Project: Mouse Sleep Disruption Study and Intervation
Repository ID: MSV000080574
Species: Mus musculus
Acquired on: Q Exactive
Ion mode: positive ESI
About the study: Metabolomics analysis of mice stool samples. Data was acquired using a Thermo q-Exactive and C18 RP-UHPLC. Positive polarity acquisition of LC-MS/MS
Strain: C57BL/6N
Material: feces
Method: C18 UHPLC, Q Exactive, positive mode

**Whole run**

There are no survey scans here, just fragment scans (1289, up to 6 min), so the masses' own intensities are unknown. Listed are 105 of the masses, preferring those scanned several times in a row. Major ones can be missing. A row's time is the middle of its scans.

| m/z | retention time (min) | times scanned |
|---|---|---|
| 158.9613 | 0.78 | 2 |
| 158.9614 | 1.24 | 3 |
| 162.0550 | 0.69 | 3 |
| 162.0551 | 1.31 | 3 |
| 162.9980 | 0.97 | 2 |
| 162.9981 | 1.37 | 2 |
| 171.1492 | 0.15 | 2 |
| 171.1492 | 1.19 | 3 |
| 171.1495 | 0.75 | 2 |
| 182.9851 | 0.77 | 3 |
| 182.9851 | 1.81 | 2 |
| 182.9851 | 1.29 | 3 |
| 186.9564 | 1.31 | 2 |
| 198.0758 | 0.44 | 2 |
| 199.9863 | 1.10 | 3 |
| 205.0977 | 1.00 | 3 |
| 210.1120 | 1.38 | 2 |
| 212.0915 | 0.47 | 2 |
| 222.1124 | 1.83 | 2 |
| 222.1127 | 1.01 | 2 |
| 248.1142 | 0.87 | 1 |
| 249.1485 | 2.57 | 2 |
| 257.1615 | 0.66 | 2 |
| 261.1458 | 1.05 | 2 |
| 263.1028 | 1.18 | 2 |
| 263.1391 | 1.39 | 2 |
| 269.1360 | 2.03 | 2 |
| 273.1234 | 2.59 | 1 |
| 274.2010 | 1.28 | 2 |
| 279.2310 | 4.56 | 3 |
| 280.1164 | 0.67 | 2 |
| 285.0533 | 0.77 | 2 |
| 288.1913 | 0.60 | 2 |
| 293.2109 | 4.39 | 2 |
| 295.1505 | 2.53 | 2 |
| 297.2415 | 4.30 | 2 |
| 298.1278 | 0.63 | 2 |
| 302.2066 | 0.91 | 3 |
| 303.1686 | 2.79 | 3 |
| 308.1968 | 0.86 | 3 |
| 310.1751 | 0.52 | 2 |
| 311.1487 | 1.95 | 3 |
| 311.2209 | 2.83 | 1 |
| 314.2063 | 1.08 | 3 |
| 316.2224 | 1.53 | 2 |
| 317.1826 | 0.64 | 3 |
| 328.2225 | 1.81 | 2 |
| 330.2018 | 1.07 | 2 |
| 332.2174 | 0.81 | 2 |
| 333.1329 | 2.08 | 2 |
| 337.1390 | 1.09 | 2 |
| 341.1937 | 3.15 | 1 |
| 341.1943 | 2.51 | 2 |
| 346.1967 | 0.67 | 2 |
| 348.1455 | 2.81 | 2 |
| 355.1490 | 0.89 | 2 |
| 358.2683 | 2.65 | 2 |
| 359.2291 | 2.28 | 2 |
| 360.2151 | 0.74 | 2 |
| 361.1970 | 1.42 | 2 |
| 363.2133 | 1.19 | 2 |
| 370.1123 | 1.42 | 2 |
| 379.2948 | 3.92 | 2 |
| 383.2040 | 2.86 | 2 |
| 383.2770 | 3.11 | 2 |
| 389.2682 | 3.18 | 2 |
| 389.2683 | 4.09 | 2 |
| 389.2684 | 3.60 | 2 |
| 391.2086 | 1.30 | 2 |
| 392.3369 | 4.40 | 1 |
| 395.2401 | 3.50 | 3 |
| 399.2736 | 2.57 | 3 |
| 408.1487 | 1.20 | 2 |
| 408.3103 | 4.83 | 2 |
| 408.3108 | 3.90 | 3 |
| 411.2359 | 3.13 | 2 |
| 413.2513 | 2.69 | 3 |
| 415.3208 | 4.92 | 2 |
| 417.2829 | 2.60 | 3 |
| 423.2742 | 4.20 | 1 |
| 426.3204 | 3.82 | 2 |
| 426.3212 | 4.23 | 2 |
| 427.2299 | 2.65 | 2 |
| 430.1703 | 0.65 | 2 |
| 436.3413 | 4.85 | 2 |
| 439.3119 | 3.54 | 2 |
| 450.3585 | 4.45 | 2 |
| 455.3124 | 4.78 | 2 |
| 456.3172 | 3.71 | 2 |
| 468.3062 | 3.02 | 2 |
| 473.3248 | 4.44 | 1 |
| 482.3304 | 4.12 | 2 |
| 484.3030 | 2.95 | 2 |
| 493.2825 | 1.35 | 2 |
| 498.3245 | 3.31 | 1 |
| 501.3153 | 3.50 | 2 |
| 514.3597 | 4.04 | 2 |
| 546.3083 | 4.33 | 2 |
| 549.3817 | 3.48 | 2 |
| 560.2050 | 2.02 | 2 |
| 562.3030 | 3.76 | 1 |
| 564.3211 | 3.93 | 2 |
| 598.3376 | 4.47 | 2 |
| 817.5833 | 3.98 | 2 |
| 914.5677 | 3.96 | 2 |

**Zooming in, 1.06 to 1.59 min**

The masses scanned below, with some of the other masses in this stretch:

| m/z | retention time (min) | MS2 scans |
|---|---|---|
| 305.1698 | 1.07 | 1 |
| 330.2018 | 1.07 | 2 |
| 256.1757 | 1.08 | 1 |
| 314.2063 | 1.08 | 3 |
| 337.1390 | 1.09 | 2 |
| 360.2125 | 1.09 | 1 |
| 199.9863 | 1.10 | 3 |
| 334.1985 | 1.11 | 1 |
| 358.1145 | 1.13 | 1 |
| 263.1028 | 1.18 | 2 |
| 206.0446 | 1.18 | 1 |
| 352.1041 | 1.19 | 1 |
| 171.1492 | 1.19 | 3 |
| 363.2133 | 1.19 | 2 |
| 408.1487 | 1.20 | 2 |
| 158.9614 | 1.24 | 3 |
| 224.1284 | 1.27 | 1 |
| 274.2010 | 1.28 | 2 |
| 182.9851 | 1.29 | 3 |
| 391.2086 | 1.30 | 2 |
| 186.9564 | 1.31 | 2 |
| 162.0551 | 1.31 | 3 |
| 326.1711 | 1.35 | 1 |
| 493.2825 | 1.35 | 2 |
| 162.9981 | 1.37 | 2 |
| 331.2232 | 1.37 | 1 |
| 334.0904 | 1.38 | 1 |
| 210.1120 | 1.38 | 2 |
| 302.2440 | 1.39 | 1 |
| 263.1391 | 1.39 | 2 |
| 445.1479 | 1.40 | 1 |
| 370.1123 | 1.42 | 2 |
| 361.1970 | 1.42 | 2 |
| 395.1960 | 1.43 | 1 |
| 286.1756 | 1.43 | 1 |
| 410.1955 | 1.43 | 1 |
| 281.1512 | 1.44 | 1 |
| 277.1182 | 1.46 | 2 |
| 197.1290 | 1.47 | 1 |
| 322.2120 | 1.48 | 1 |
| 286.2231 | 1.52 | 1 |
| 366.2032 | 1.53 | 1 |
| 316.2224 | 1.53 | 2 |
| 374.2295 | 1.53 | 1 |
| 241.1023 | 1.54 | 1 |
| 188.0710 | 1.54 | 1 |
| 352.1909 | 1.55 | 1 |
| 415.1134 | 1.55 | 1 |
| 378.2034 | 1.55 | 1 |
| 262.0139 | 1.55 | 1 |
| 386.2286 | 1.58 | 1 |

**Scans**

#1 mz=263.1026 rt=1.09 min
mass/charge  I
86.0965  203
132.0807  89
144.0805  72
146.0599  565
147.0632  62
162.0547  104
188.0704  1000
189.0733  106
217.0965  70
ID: C13H15N2O4+; most likely C13H14N2O4 as [M+H]+. No structure assigned. Estimated probability 0.98.
Peaks: 132.0807 = C9H10N+ (loss of C4H5NO4) | 144.0805 = C10H10N+ (loss of C3H5NO4) | 146.0599 = C9H8NO+ (loss of C4H7NO3) | 162.0547 = C9H8NO2+ (loss of C4H7NO2) | 188.0704 = C11H10NO2+ (loss of C2H5NO2) | 217.0965 = C12H13N2O2+ (loss of CH2O2)

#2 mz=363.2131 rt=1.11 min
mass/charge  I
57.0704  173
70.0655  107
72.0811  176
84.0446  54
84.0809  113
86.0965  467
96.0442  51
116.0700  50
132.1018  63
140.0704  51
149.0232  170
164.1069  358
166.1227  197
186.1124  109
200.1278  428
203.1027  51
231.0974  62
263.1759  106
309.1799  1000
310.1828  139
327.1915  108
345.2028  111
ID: C16H31N2O7+; most likely C16H30N2O7 as [M+H]+. No structure assigned. Estimated probability 0.95.
Peaks: 57.0704 = C4H9+ | 70.0655 = C4H8N+ | 72.0811 = C4H10N+ | 84.0446 = C4H6NO+ | 84.0809 = C5H10N+ | 86.0965 = C5H12N+ | 96.0442 = C5H6NO+ | 116.0700 = C5H10NO2+ | 132.1018 = C6H14NO2+ | 140.0704 = C7H10NO2+ | 149.0232 = C8H5O3+ | 164.1069 = C10H14NO+ | 166.1227 = C10H16NO+ (loss of C6H15NO6) | 186.1124 = C9H16NO3+ (loss of C7H15NO4) | 200.1278 = C10H18NO3+ (loss of C6H13NO4) | 203.1027 = C8H15N2O4+ (loss of C8H16O3) | 231.0974 = C9H15N2O5+ (loss of C7H16O2) | 263.1759 = C15H23N2O2+ | 309.1799 = C16H25N2O4+ (loss of 3 H2O) | 327.1915 = C16H27N2O5+ (loss of 2 H2O) | 345.2028 = C16H29N2O6+ (loss of H2O)

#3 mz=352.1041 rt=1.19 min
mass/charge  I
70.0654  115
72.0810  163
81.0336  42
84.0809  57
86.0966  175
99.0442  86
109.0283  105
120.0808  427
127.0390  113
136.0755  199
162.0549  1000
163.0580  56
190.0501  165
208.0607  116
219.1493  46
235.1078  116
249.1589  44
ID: The ion is C16H18NO8+. Estimated probability 0.99.
Peaks: 70.0654 = C4H8N+ | 72.0810 = C4H10N+ | 81.0336 = C5H5O+ | 84.0809 = C5H10N+ | 86.0966 = C5H12N+ | 99.0442 = C5H7O2+ | 109.0283 = C6H5O2+ | 120.0808 = C8H10N+ | 127.0390 = C6H7O3+ | 136.0755 = C8H10NO+ | 162.0549 = C9H8NO2+ (loss of C7H10O6) | 190.0501 = C10H8NO3+ (loss of C6H10O5) | 208.0607 = C10H10NO4+ (loss of C6H8O4)

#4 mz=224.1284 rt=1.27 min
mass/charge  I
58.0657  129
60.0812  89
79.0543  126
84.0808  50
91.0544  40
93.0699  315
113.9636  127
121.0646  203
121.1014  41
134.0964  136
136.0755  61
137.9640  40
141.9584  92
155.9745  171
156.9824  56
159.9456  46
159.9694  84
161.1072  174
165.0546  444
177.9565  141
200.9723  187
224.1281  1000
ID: The ion is C12H18NO3+. Estimated probability 1.00.
Peaks: 58.0657 = C3H8N+ (loss of C9H10O3) | 60.0812 = C3H10N+ (loss of C9H8O3) | 79.0543 = C6H7+ (loss of C6H11NO3) | 84.0808 = C5H10N+ (loss of C7H8O3) | 91.0544 = C7H7+ (loss of C5H11NO3) | 93.0699 = C7H9+ (loss of C5H9NO3) | 121.0646 = C8H9O+ (loss of C4H9NO2) | 121.1014 = C9H13+ (loss of C3H5NO3) | 134.0964 = C9H12N+ (loss of C3H6O3) | 136.0755 = C8H10NO+ (loss of C4H8O2) | 165.0546 = C9H9O3+ (loss of C3H9N) | 224.1281 = C12H18NO3+ (precursor)

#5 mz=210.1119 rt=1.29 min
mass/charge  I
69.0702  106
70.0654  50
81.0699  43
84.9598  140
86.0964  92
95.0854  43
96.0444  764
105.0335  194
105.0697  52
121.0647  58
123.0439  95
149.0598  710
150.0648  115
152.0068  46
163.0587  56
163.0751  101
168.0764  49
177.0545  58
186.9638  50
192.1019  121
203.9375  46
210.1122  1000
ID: The ion is C11H16NO3+. Estimated probability 0.99.
Peaks: 69.0702 = C5H9+ (loss of C6H7NO3) | 70.0654 = C4H8N+ (loss of C7H8O3) | 81.0699 = C6H9+ (loss of C5H7NO3) | 86.0964 = C5H12N+ (loss of C6H4O3) | 95.0854 = C7H11+ (loss of C4H5NO3) | 96.0444 = C5H6NO+ (loss of C6H10O2) | 105.0335 = C7H5O+ (loss of C4H11NO2) | 105.0697 = C8H9+ (loss of C3H7NO3) | 121.0647 = C8H9O+ (loss of C3H7NO2) | 123.0439 = C7H7O2+ (loss of C4H9NO) | 149.0598 = C9H9O2+ (loss of C2H7NO) | 163.0751 = C10H11O2+ (loss of CH5NO) | 192.1019 = C11H14NO2+ (loss of H2O) | 210.1122 = C11H16NO3+ (precursor)

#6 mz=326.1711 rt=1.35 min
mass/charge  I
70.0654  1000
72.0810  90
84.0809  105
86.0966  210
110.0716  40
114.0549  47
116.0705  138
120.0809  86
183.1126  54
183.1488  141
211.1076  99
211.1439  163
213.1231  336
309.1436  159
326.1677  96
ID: C15H24N3O5+; most likely C15H23N3O5 as [M+H]+. No structure assigned. Estimated probability 0.96.
Peaks: 70.0654 = C4H8N+ | 72.0810 = C4H10N+ | 84.0809 = C5H10N+ | 86.0966 = C5H12N+ | 110.0716 = C5H8N3+ | 114.0549 = C5H8NO2+ | 116.0705 = C5H10NO2+ | 120.0809 = C8H10N+ | 183.1126 = C9H15N2O2+ (loss of C6H9NO3) | 183.1488 = C10H19N2O+ (loss of C5H5NO4) | 211.1076 = C10H15N2O3+ (loss of C5H9NO2) | 211.1439 = C11H19N2O2+ (loss of C4H5NO3) | 213.1231 = C10H17N2O3+ (loss of C5H7NO2) | 309.1436 = C15H21N2O5+ (loss of NH3) | 326.1677 = C15H24N3O5+ (precursor)

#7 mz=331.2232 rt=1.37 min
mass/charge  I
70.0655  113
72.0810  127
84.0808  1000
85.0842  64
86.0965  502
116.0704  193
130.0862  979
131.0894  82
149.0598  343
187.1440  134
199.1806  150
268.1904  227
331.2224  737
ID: C16H31N2O5+; most likely C16H30N2O5 as [M+H]+. No structure assigned. Estimated probability 0.92.
Possible structures for C16H30N2O5 [M+H]+ (probability): NC(CCCCNC(=O)CCCCCCCCC(=O)O)C(=O)O (in silico): 12% | NCCCCC(NC(=O)CCCCCCCCC(=O)O)C(=O)O (in silico): 7% | something else: 81%
Peaks: 70.0655 = C4H8N+ | 72.0810 = C4H10N+ | 84.0808 = C5H10N+ | 86.0965 = C5H12N+ | 116.0704 = C5H10NO2+ | 130.0862 = C6H12NO2+ | 149.0598 = C9H9O2+ | 187.1440 = C9H19N2O2+ (loss of C7H12O3) | 199.1806 = C11H23N2O+ (loss of C5H8O4) | 268.1904 = C15H26NO3+ (loss of CH5NO2) | 331.2224 = C16H31N2O5+ (precursor)

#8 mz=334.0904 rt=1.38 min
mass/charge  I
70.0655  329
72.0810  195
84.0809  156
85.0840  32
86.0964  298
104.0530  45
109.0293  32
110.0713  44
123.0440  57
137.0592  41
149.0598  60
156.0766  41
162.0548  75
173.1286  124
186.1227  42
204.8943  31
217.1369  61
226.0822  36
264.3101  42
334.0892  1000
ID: By mass alone: 109.0293 C6H5O2+, 86.0964 C5H12N+, 84.0809 C5H10N+, 72.0810 C4H10N+, 70.0655 C4H8N+. Commonly read as 86.0964 (leucine or isoleucine immonium), 84.0809 (lysine or pipecolate immonium), 70.0655 (proline immonium), though other structures fit. No formula scored well. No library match.

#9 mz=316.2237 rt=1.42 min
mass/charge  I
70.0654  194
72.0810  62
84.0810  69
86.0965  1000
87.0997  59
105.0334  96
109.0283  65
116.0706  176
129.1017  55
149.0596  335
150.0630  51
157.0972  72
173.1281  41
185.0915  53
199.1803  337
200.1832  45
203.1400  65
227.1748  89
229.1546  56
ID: C15H30N3O4+; most likely C15H29N3O4 as [M+H]+. No structure assigned. Estimated probability 0.99.
Peaks: 70.0654 = C4H8N+ | 72.0810 = C4H10N+ | 84.0810 = C5H10N+ | 86.0965 = C5H12N+ | 105.0334 = C7H5O+ | 109.0283 = C6H5O2+ | 116.0706 = C5H10NO2+ | 129.1017 = C6H13N2O+ (loss of C9H17NO3) | 149.0596 = C9H9O2+ | 157.0972 = C7H13N2O2+ (loss of C8H17NO2) | 173.1281 = C8H17N2O2+ (loss of C7H13NO2) | 185.0915 = C8H13N2O3+ (loss of C7H17NO) | 199.1803 = C11H23N2O+ (loss of C4H7NO3) | 203.1400 = C9H19N2O3+ (loss of C6H11NO) | 227.1748 = C12H23N2O2+ (loss of C3H7NO2) | 229.1546 = C11H21N2O3+ (loss of C4H9NO)

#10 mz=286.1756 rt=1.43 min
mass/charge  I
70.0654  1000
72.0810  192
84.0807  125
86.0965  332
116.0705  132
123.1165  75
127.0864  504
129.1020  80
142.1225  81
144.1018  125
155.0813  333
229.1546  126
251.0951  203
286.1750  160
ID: C13H24N3O4+; most likely C13H23N3O4 as [M+H]+. No structure assigned. Estimated probability 0.97.
Possible structures for C13H23N3O4 [M+H]+ (probability): Gly-Pro-Ile, CCC(C)C(NC(=O)C1CCCN1C(=O)CN)C(=O)O: 15% | Gly-Pro-Leu, CC(C)CC(NC(=O)C1CCCN1C(=O)CN)C(=O)O: 10% | something else: 75%
Peaks: 70.0654 = C4H8N+ | 72.0810 = C4H10N+ | 84.0807 = C5H10N+ | 86.0965 = C5H12N+ | 116.0705 = C5H10NO2+ (loss of C8H14N2O2) | 123.1165 = C9H15+ (loss of C4H9N3O4) | 127.0864 = C6H11N2O+ (loss of C7H13NO3) | 129.1020 = C6H13N2O+ (loss of C7H11NO3) | 142.1225 = C8H16NO+ (loss of C5H8N2O3) | 144.1018 = C7H14NO2+ (loss of C6H10N2O2) | 155.0813 = C7H11N2O2+ (loss of C6H13NO2) | 229.1546 = C11H21N2O3+ (loss of C2H3NO) | 286.1750 = C13H24N3O4+ (precursor)

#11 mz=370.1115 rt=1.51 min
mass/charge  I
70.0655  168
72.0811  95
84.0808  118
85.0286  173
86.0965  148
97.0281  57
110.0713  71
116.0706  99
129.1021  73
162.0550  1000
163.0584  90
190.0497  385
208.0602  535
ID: C16H20NO9+; most likely C16H19NO9 as [M+H]+. No structure assigned. Estimated probability 0.99.
Possible structures for C16H19NO9 [M+H]+ (probability): 7-hydroxy-2-oxindole-3-acetic acid beta-glucoside, O=C(O)CC1C(=O)Nc2c(OC3OC(CO)C(O)C(O)C3O)cccc21: 22% | something else: 78%
Peaks: 70.0655 = C4H8N+ | 72.0811 = C4H10N+ | 84.0808 = C5H10N+ | 85.0286 = C4H5O2+ | 86.0965 = C5H12N+ | 97.0281 = C5H5O2+ | 116.0706 = C5H10NO2+ | 162.0550 = C9H8NO2+ | 190.0497 = C10H8NO3+ (loss of C6H12O6) | 208.0602 = C10H10NO4+ (loss of C6H10O5)

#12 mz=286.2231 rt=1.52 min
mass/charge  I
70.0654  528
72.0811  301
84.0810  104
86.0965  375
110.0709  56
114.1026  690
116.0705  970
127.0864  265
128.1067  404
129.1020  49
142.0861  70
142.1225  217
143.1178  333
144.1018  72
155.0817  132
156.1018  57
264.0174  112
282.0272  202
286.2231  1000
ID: C13H28N5O2+; most likely C13H27N5O2 as [M+H]+. No structure assigned. Estimated probability 0.71. Class: Carboxylic acids and derivatives.
Peaks: 70.0654 = C4H8N+ | 72.0811 = C4H10N+ | 84.0810 = C5H10N+ | 86.0965 = C5H12N+ | 110.0709 = C5H8N3+ (loss of C8H20N2O2) | 114.1026 = C5H12N3+ (loss of C8H16N2O2) | 116.0705 = C5H10NO2+ (loss of C8H18N4) | 127.0864 = C6H11N2O+ (loss of C7H17N3O) | 128.1067 = C7H14NO+ (loss of C6H14N4O) | 129.1020 = C6H13N2O+ (loss of C7H15N3O) | 142.0861 = C7H12NO2+ (loss of C6H16N4) | 142.1225 = C8H16NO+ (loss of C5H12N4O) | 143.1178 = C7H15N2O+ (loss of C6H13N3O) | 144.1018 = C7H14NO2+ (loss of C6H14N4) | 155.0817 = C7H11N2O2+ (loss of C6H17N3) | 156.1018 = C8H14NO2+ (loss of C5H14N4) | 286.2231 = C13H28N5O2+ (precursor)

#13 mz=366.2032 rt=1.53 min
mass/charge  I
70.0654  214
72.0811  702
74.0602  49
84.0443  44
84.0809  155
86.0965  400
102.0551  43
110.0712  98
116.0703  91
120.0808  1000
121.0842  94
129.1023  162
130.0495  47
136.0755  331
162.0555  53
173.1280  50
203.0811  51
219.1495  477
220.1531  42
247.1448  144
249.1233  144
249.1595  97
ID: Tentatively Val-Phe-Thr, CC(C)C(N)C(=O)NC(Cc1ccccc1)C(=O)NC(C(=O)O)C(C)O or a related isomer (C18H27N3O5, [M+H]+). Estimated probability 0.70.
Peaks: 70.0654 = C4H8N+ | 72.0811 = C4H10N+ | 74.0602 = C3H8NO+ | 84.0443 = C4H6NO+ | 84.0809 = C5H10N+ | 86.0965 = C5H12N+ | 102.0551 = C4H8NO2+ | 110.0712 = C5H8N3+ | 116.0703 = C5H10NO2+ | 120.0808 = C8H10N+ | 129.1023 = C6H13N2O+ | 130.0495 = C5H8NO3+ | 136.0755 = C8H10NO+ | 162.0555 = C9H8NO2+ | 173.1280 = C8H17N2O2+ (loss of C10H11NO3) | 203.0811 = C11H11N2O2+ (loss of C7H17NO3) | 219.1495 = C13H19N2O+ (loss of C5H9NO4) | 247.1448 = C14H19N2O2+ (loss of C4H9NO3) | 249.1233 = C13H17N2O3+ (loss of C5H11NO2) | 249.1595 = C14H21N2O2+ (loss of C4H7NO3)

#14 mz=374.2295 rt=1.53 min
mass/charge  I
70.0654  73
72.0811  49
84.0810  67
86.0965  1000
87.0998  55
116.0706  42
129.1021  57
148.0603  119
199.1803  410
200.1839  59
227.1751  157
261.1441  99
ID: Tentatively Ile-Ile-Glu, CCC(C)C(N)C(=O)NC(C(=O)NC(CCC(=O)O)C(=O)O)C(C)CC or a related isomer (C17H31N3O6, [M+H]+). Estimated probability 0.51.
Possible structures for C17H31N3O6 [M+H]+ (probability): Ile-Ile-Glu, CCC(C)C(N)C(=O)NC(C(=O)NC(CCC(=O)O)C(=O)O)C(C)CC: 17% | Leu-Leu-Glu, CC(C)CC(N)C(=O)NC(CC(C)C)C(=O)NC(CCC(=O)O)C(=O)O: 10% | Ile-Leu-Glu, CCC(C)C(N)C(=O)NC(CC(C)C)C(=O)NC(CCC(=O)O)C(=O)O: 7% | Leu-Ile-Glu, CCC(C)C(NC(=O)C(N)CC(C)C)C(=O)NC(CCC(=O)O)C(=O)O: 5% | something else: 61%
Peaks: 70.0654 = C4H8N+ | 72.0811 = C4H10N+ | 84.0810 = C5H10N+ | 86.0965 = C5H12N+ | 116.0706 = C5H10NO2+ | 129.1021 = C6H13N2O+ | 148.0603 = C5H10NO4+ | 199.1803 = C11H23N2O+ (loss of C6H9NO5) | 227.1751 = C12H23N2O2+ (loss of C5H9NO4) | 261.1441 = C11H21N2O5+ (loss of C6H11NO)

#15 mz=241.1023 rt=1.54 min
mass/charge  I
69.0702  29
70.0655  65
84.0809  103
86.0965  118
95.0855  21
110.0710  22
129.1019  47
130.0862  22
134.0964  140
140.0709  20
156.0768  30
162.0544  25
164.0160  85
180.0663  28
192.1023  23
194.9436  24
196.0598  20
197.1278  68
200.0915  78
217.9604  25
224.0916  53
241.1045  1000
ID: By mass alone: 134.0964 C9H12N+, 95.0855 C7H11+, 86.0965 C5H12N+, 84.0809 C5H10N+, 70.0655 C4H8N+, 69.0702 C5H9+. Commonly read as 86.0965 (leucine or isoleucine immonium), 84.0809 (lysine or pipecolate immonium), 70.0655 (proline immonium), though other structures fit. No formula scored well. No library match.

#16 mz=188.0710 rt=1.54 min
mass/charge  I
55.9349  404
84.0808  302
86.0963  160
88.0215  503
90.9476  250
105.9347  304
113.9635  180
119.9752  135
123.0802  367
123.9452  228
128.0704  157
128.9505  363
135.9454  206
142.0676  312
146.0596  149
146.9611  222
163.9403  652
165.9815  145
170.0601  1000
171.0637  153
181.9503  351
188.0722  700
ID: Neutral losses: H2O to 170.0601, C2H2O to 146.0596. No formula scored well. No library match.

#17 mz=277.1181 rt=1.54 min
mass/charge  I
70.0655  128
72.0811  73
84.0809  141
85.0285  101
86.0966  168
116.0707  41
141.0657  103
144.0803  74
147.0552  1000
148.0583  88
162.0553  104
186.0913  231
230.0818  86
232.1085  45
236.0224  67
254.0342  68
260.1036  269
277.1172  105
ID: C14H17N2O4+; most likely C14H16N2O4 as [M+H]+. No structure assigned. Estimated probability 0.80.
Peaks: 70.0655 = C4H8N+ | 72.0811 = C4H10N+ | 84.0809 = C5H10N+ (loss of C9H7NO4) | 85.0285 = C4H5O2+ (loss of C10H12N2O2) | 86.0966 = C5H12N+ (loss of C9H5NO4) | 116.0707 = C5H10NO2+ (loss of C9H7NO2) | 141.0657 = C6H9N2O2+ (loss of C8H8O2) | 144.0803 = C10H10N+ (loss of C4H7NO4) | 147.0552 = C8H7N2O+ (loss of C6H10O3) | 162.0553 = C9H8NO2+ (loss of C5H9NO2) | 186.0913 = C12H12NO+ (loss of C2H5NO3) | 230.0818 = C13H12NO3+ (loss of CH5NO) | 277.1172 = C14H17N2O4+ (precursor)

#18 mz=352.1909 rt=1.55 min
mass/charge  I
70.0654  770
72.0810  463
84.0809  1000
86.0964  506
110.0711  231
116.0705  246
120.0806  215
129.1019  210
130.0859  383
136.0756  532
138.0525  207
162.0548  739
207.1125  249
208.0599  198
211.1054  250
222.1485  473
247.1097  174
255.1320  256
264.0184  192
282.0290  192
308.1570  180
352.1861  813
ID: By mass alone: 120.0806 C8H10N+, 116.0705 C5H10NO2+, 86.0964 C5H12N+, 84.0809 C5H10N+, 72.0810 C4H10N+, 70.0654 C4H8N+. Commonly read as 120.0806 (phenylalanine immonium), 86.0964 (leucine or isoleucine immonium), 84.0809 (lysine or pipecolate immonium), though other structures fit. No formula scored well. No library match.

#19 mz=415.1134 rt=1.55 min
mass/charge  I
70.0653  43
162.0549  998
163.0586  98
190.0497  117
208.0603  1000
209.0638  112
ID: Best ion formula, uncertain: C20H19N2O8+. Estimated probability 0.71.
Peaks: 70.0653 = C4H8N+ | 162.0549 = C9H8NO2+ | 190.0497 = C10H8NO3+ | 208.0603 = C10H10NO4+

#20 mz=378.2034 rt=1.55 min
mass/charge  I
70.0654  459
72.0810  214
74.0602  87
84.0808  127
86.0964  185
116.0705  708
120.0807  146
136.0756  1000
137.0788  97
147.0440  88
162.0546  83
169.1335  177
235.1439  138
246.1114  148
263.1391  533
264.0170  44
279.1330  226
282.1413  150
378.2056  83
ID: Tentatively Val-Tyr-Pro, CC(C)C(N)C(=O)NC(Cc1ccc(O)cc1)C(=O)N1CCCC1C(=O)O or a related isomer (C19H27N3O5, [M+H]+). Estimated probability 0.51.
Possible structures for C19H27N3O5 [M+H]+ (probability): Val-Tyr-Pro, CC(C)C(N)C(=O)NC(Cc1ccc(O)cc1)C(=O)N1CCCC1C(=O)O: 7% | Tyr-Val-Pro, CC(C)C(NC(=O)C(N)Cc1ccc(O)cc1)C(=O)N1CCCC1C(=O)O: 7% | something else: 86%
Peaks: 70.0654 = C4H8N+ | 72.0810 = C4H10N+ | 74.0602 = C3H8NO+ | 84.0808 = C5H10N+ | 86.0964 = C5H12N+ | 116.0705 = C5H10NO2+ | 120.0807 = C8H10N+ | 136.0756 = C8H10NO+ | 147.0440 = C9H7O2+ | 162.0546 = C9H8NO2+ | 169.1335 = C9H17N2O+ | 235.1439 = C13H19N2O2+ (loss of C6H9NO3) | 246.1114 = C14H16NO3+ (loss of C5H12N2O2) | 263.1391 = C14H19N2O3+ (loss of C5H9NO2) | 279.1330 = C14H19N2O4+ (loss of C5H9NO) | 378.2056 = C19H28N3O5+ (precursor)

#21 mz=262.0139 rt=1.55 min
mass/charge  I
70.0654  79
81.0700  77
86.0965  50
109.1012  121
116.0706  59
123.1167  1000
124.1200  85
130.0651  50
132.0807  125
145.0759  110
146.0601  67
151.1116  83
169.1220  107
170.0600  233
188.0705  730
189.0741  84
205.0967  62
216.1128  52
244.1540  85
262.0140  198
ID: No formula scored well. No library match.

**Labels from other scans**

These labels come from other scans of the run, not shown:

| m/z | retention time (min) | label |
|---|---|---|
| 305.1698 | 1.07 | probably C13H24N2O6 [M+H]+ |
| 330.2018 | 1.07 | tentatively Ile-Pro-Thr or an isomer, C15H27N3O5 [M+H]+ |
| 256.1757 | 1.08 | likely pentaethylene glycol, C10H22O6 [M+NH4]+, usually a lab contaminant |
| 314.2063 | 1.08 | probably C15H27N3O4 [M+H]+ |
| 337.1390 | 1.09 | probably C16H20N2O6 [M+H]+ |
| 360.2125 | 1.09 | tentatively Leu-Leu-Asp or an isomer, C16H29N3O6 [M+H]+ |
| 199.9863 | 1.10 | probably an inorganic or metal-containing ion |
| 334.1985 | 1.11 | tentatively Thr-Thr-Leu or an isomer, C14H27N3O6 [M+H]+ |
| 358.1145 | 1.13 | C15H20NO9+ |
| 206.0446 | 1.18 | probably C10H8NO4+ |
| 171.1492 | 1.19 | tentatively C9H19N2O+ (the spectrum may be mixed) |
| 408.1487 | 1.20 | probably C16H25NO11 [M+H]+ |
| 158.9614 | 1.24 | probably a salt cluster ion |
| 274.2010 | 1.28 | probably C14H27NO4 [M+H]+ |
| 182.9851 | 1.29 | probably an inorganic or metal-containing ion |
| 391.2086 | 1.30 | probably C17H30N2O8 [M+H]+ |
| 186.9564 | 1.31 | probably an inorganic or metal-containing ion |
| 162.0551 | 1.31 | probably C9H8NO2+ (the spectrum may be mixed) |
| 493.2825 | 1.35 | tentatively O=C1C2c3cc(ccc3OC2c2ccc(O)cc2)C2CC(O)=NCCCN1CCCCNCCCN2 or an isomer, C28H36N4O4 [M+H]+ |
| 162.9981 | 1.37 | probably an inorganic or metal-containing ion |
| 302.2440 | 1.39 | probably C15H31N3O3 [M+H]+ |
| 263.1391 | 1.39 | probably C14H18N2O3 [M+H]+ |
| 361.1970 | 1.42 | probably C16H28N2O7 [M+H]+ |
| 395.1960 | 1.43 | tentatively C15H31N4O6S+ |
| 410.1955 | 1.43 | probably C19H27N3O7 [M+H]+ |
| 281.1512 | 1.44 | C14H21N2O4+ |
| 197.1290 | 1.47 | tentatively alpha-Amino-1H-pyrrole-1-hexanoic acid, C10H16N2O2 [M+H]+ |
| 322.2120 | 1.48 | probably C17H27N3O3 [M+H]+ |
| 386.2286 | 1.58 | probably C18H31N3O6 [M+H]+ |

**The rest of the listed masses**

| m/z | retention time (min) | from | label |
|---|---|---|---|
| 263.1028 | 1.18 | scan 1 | probably C13H14N2O4 [M+H]+ |
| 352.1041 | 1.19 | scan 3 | C16H18NO8+ |
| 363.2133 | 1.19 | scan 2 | probably C16H30N2O7 [M+H]+ |
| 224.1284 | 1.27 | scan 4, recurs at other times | C12H18NO3+ (perhaps background, or a peak's tail) |
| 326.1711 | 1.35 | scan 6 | probably C15H23N3O5 [M+H]+ |
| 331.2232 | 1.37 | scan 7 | probably C16H30N2O5 [M+H]+ |
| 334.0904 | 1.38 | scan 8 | unknown |
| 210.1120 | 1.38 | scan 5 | C11H16NO3+ |
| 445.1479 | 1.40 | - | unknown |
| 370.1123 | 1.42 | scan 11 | probably C16H19NO9 [M+H]+ |
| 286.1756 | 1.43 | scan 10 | probably C13H23N3O4 [M+H]+ |
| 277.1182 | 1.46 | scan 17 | probably C14H16N2O4 [M+H]+ |
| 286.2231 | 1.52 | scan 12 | probably C13H27N5O2 [M+H]+ |
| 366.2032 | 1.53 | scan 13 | tentatively Val-Phe-Thr or an isomer, C18H27N3O5 [M+H]+ |
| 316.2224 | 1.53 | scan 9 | probably C15H29N3O4 [M+H]+ |
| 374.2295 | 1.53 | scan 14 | tentatively Ile-Ile-Glu or an isomer, C17H31N3O6 [M+H]+ |
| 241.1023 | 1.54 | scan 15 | unknown |
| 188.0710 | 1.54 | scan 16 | unknown |
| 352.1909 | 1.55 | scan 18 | unknown |
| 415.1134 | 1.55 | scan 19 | tentatively C20H19N2O8+ |
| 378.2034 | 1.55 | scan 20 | tentatively Val-Tyr-Pro or an isomer, C19H27N3O5 [M+H]+ |
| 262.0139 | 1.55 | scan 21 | unknown |